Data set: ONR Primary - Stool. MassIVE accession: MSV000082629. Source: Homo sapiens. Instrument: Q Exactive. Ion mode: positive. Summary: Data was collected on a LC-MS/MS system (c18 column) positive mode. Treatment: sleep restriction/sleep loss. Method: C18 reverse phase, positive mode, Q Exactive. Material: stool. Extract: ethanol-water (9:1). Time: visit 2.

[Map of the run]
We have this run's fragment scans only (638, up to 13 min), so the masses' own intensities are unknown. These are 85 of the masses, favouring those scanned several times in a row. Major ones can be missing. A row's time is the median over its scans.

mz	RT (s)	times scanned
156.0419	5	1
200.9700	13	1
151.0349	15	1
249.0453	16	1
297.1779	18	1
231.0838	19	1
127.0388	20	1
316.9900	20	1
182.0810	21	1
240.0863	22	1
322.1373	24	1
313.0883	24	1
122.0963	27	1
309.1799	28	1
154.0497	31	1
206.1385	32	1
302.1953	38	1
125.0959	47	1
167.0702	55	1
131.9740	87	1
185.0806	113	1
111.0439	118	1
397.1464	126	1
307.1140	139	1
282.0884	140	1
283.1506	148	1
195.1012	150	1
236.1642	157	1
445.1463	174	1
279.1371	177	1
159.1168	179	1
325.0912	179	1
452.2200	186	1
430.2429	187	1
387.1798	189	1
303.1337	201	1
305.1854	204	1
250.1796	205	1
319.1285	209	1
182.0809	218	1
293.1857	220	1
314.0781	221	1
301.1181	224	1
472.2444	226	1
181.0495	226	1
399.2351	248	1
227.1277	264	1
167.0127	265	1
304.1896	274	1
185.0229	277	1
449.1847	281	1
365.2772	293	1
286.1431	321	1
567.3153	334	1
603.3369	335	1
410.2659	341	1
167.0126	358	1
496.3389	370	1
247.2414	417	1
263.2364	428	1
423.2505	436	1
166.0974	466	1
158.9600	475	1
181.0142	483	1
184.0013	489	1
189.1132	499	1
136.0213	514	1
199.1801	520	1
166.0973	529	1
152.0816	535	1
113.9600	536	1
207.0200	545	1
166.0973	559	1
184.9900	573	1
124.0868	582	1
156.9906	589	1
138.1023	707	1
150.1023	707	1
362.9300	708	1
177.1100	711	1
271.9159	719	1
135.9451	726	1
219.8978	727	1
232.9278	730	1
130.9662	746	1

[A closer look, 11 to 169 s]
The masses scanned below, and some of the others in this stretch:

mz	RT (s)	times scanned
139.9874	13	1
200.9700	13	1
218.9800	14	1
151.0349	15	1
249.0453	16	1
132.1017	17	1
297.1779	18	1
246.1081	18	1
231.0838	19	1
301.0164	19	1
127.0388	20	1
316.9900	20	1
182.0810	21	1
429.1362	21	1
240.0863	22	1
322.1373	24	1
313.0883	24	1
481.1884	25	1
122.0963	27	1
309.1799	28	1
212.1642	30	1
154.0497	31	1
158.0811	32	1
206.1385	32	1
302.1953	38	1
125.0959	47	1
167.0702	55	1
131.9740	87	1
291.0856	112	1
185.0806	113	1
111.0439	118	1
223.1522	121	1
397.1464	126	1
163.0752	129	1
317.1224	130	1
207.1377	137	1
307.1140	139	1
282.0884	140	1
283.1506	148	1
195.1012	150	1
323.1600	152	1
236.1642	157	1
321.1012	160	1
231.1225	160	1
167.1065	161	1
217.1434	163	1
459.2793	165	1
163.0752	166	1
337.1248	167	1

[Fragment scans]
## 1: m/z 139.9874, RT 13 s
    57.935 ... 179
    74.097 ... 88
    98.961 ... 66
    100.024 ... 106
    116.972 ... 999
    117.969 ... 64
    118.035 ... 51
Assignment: Likely inorganic or metal-containing ion.

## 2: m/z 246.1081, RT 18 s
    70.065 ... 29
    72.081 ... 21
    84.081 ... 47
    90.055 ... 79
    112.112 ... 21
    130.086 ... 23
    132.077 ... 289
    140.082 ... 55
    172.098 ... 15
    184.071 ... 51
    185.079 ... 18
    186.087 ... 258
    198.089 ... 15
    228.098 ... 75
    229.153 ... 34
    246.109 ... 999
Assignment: Composition C9H16N3O5+; not identified further.
Peak formulas, by exact mass: 246.109 precursor; 228.098 C9H14N3O4+ loss of H2O; 186.087 C7H12N3O3+ loss of C2H4O2; 184.071 C7H10N3O3+ loss of C2H6O2; 140.082 C6H10N3O+; 132.077 C4H10N3O2+; 130.086 C6H12NO2+; 112.112 C7H14N+; 90.055 C3H8NO2+; 84.081 C5H10N+; 72.081 C4H10N+; 70.065 C4H8N+

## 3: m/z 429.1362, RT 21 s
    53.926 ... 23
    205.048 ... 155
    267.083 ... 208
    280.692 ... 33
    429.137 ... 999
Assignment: Composition C17H26NaO11+; not identified further.
Peak formulas, by exact mass: 429.137 precursor; 267.083 C11H16NaO6+; 205.048 C9H10NaO4+

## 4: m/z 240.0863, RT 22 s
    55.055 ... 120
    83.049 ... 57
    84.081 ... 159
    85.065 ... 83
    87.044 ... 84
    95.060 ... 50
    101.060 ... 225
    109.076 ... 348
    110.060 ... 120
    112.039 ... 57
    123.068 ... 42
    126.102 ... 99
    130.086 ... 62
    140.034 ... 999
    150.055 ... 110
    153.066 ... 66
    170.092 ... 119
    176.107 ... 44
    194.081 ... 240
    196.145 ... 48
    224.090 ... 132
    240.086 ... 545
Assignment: Ion C11H14NO5+, likely [M+H]+ of C11H13NO5; structure open.
Peak formulas, by exact mass: 240.086 precursor; 194.081 C10H12NO3+ loss of CH2O2; 150.055 C8H8NO2+ loss of C3H6O3; 140.034 C6H6NO3+; 112.039 C5H6NO2+; 110.060 C6H8NO+; 101.060 C5H9O2+; 87.044 C4H7O2+; 85.065 C5H9O+; 84.081 C5H10N+; 83.049 C5H7O+; 55.055 C4H7+

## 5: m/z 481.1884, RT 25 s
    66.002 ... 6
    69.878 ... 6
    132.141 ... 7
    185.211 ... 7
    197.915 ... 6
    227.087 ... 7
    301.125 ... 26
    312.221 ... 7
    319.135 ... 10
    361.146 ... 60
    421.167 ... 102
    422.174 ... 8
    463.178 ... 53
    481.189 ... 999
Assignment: Ion C18H34NaO13+, likely [M+Na]+ of C18H34O13; structure open.
Peak formulas, by exact mass: 481.189 precursor; 463.178 C18H32NaO12+ loss of H2O; 421.167 C16H30NaO11+ loss of C2H4O2; 361.146 C14H26NaO9+; 319.135 C12H24NaO8+; 301.125 C12H22NaO7+

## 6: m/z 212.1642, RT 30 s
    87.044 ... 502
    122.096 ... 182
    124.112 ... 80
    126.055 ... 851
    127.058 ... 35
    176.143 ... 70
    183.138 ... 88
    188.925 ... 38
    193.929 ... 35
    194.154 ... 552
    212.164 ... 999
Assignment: Composition C12H22NO2+; not identified further.
Peak formulas, by exact mass: 212.164 precursor; 194.154 C12H20NO+ loss of H2O; 183.138 C11H19O2+ loss of CH3N; 176.143 C12H18N+ loss of 2 H2O; 126.055 C6H8NO2+ loss of C6H14; 124.112 C8H14N+ loss of C4H8O2; 122.096 C8H12N+ loss of C4H10O2; 87.044 C4H7O2+

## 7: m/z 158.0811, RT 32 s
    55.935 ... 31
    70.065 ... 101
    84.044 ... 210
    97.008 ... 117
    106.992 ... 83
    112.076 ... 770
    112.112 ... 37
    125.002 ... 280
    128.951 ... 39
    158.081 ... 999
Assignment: Ion C7H12NO3+, likely [M+H]+ of C7H11NO3; structure open.
Peak formulas, by exact mass: 158.081 precursor; 112.076 C6H10NO+ loss of CH2O2; 84.044 C4H6NO+ loss of C3H6O2; 70.065 C4H8N+ loss of C3H4O3

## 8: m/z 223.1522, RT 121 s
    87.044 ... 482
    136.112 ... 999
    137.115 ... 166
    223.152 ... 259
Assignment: Composition C13H20NO2+; not identified further. The selected precursor is its M+1 isotope peak.

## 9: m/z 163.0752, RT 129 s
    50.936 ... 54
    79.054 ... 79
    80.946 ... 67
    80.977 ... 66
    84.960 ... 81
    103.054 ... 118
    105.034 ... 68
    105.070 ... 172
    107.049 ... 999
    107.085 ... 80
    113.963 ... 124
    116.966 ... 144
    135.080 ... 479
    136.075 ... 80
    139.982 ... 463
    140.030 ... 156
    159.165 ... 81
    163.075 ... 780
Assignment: Composition C10H11O2+; not identified further. A better scan would help confirm this.
Peak formulas, by exact mass: 163.075 precursor; 135.080 C9H11O+ loss of CO; 107.085 C8H11+ loss of C2O2; 107.049 C7H7O+ loss of C3H4O; 105.070 C8H9+ loss of C2H2O2; 105.034 C7H5O+ loss of C3H6O; 103.054 C8H7+ loss of C2H4O2; 79.054 C6H7+ loss of C4H4O2

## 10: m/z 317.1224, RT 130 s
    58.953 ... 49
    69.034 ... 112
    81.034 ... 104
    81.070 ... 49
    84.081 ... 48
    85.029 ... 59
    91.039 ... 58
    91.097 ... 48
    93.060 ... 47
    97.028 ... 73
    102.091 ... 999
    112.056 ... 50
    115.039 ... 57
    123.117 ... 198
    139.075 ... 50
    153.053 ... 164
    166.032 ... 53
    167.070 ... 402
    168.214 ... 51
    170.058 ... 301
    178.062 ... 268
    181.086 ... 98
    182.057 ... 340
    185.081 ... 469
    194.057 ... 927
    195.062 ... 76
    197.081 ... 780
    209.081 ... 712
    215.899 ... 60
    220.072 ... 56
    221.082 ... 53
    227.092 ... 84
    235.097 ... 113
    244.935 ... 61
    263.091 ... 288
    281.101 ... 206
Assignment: Ion C14H21O8+, likely [M+H]+ of C14H20O8; structure open.
Peak formulas, by exact mass: 263.091 C14H15O5+ loss of 3 H2O; 235.097 C13H15O4+; 227.092 C11H15O5+ loss of C3H6O3; 221.082 C12H13O4+; 209.081 C11H13O4+; 197.081 C10H13O4+; 194.057 C10H10O4+•; 185.081 C9H13O4+; 182.057 C9H10O4+•; 181.086 C10H13O3+; 178.062 C10H10O3+•; 170.058 C8H10O4+•; 167.070 C9H11O3+; 139.075 C8H11O2+; 123.117 C9H15+; 115.039 C5H7O3+; 97.028 C5H5O2+; 91.039 C3H7O3+; 85.029 C4H5O2+; 81.070 C6H9+; 81.034 C5H5O+; 69.034 C4H5O+

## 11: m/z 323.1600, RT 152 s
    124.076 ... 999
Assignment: By mass alone: 124.076 C7H10NO+. Tentative formulas, best first: C16H23N2O5+ 0.37. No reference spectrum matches.

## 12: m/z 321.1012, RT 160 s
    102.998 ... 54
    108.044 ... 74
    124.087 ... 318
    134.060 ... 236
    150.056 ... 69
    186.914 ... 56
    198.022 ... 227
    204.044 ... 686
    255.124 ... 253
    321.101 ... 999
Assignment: Formula C14H16N4O3S, ion [M+H]+. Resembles N4-Acetylsulfamethazine (CC(O)=Nc1ccc(S(=O)(=O)Nc2nc(C)cc(C)n2)cc1) but not peak for peak; possibly an isomer. (Benzene and substituted derivatives).
Peak formulas, by exact mass: 321.101 precursor; 255.124 C14H15N4O+ loss of H2O2S; 204.044 C6H10N3O3S+; 198.022 C8H8NO3S+; 134.060 C8H8NO+; 124.087 C6H10N3+

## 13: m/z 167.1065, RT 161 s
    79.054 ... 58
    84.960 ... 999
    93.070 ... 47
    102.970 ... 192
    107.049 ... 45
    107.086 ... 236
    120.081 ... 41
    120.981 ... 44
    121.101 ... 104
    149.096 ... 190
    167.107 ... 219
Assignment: Composition C10H15O2+; not identified further.

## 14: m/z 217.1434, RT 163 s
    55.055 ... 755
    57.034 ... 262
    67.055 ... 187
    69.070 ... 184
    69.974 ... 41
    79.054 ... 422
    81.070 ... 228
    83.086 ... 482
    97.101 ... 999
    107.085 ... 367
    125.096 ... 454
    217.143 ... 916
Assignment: A weak lead: MG 8:0;O, C11H22O5, [M+H-H2O]+.
Peak formulas, by exact mass: 217.143 precursor; 125.096 C8H13O+ loss of C3H8O3; 107.085 C8H11+; 97.101 C7H13+; 83.086 C6H11+; 81.070 C6H9+; 79.054 C6H7+; 69.070 C5H9+; 67.055 C5H7+; 57.034 C3H5O+; 55.055 C4H7+

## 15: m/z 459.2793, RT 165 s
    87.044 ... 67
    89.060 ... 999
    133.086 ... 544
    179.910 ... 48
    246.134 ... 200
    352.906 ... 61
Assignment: Likely decaethylene glycol, OCCOCCOCCOCCOCCOCCOCCOCCOCCOCCO (C20H42O11, [M+H]+). Class: Organooxygen compounds.
Peak formulas, by exact mass: 133.086 C6H13O3+ (*CCOCCOCCO); 89.060 C4H9O2+ (*CCOCCO); 87.044 C4H7O2+
Possible structures for C20H42O11 [M+H]+ (probability): decaethylene glycol, OCCOCCOCCOCCOCCOCCOCCOCCOCCOCCO, p=89%; not listed, p=11%

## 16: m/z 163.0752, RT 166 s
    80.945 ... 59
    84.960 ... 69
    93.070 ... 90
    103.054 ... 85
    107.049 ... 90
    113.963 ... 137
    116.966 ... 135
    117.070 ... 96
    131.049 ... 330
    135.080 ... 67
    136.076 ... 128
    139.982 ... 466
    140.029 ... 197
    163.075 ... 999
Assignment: Composition C10H11O2+; not identified further.

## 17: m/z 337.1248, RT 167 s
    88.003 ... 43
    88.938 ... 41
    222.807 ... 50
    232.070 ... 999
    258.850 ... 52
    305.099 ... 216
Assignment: Ion C15H22NaO7+, likely [M+Na]+ of C15H22O7; structure open. A better scan would help confirm this.
Peak formulas, by exact mass: 305.099 C14H18NaO6+ loss of CH4O; 232.070 C11H13NaO4+•
Possible structures for C15H22O7 [M+Na]+ (probability): COc1cc(C=CCO)cc(OC)c1OC(CO)C(O)CO (in silico), p=13%; not listed, p=87%

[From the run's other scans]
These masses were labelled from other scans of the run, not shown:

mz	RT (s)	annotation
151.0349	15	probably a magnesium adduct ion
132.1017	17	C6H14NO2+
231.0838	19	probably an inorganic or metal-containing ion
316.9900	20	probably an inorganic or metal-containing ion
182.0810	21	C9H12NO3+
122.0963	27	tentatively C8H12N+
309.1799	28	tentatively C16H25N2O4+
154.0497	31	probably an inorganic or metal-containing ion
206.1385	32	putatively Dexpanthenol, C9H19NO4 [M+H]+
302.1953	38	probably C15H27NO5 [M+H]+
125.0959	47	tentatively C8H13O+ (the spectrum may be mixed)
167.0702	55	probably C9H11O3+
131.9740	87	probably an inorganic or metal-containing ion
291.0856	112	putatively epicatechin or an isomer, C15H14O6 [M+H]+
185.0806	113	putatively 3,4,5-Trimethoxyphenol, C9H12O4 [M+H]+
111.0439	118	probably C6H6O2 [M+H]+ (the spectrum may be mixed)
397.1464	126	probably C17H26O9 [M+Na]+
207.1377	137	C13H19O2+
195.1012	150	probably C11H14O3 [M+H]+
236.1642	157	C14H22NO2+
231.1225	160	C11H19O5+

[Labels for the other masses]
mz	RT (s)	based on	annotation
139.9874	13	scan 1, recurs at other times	probably an inorganic or metal-containing ion (perhaps background, or a peak's tail)
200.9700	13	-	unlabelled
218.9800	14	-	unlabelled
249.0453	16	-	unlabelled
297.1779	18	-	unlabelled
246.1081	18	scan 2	C9H16N3O5+
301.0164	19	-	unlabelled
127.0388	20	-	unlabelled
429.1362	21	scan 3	C17H26NaO11+
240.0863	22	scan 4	probably C11H13NO5 [M+H]+
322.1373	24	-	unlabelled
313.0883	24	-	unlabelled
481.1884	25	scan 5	probably C18H34O13 [M+Na]+
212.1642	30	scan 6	C12H22NO2+
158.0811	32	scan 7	probably C7H11NO3 [M+H]+
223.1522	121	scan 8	perhaps an isotope peak of C13H20NO2+
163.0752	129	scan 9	probably C10H11O2+
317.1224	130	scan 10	probably C14H20O8 [M+H]+
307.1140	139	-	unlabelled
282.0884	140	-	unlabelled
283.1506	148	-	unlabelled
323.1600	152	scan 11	unlabelled
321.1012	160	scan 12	tentatively N4-Acetylsulfamethazine or an isomer, C14H16N4O3S [M+H]+
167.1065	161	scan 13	probably C10H15O2+
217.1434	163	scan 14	tentatively MG 8:0;O, C11H22O5 [M+H-H2O]+
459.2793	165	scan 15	likely decaethylene glycol, C20H42O11 [M+H]+, usually a lab contaminant
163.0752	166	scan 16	probably C10H11O2+
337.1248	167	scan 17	probably C15H22O7 [M+Na]+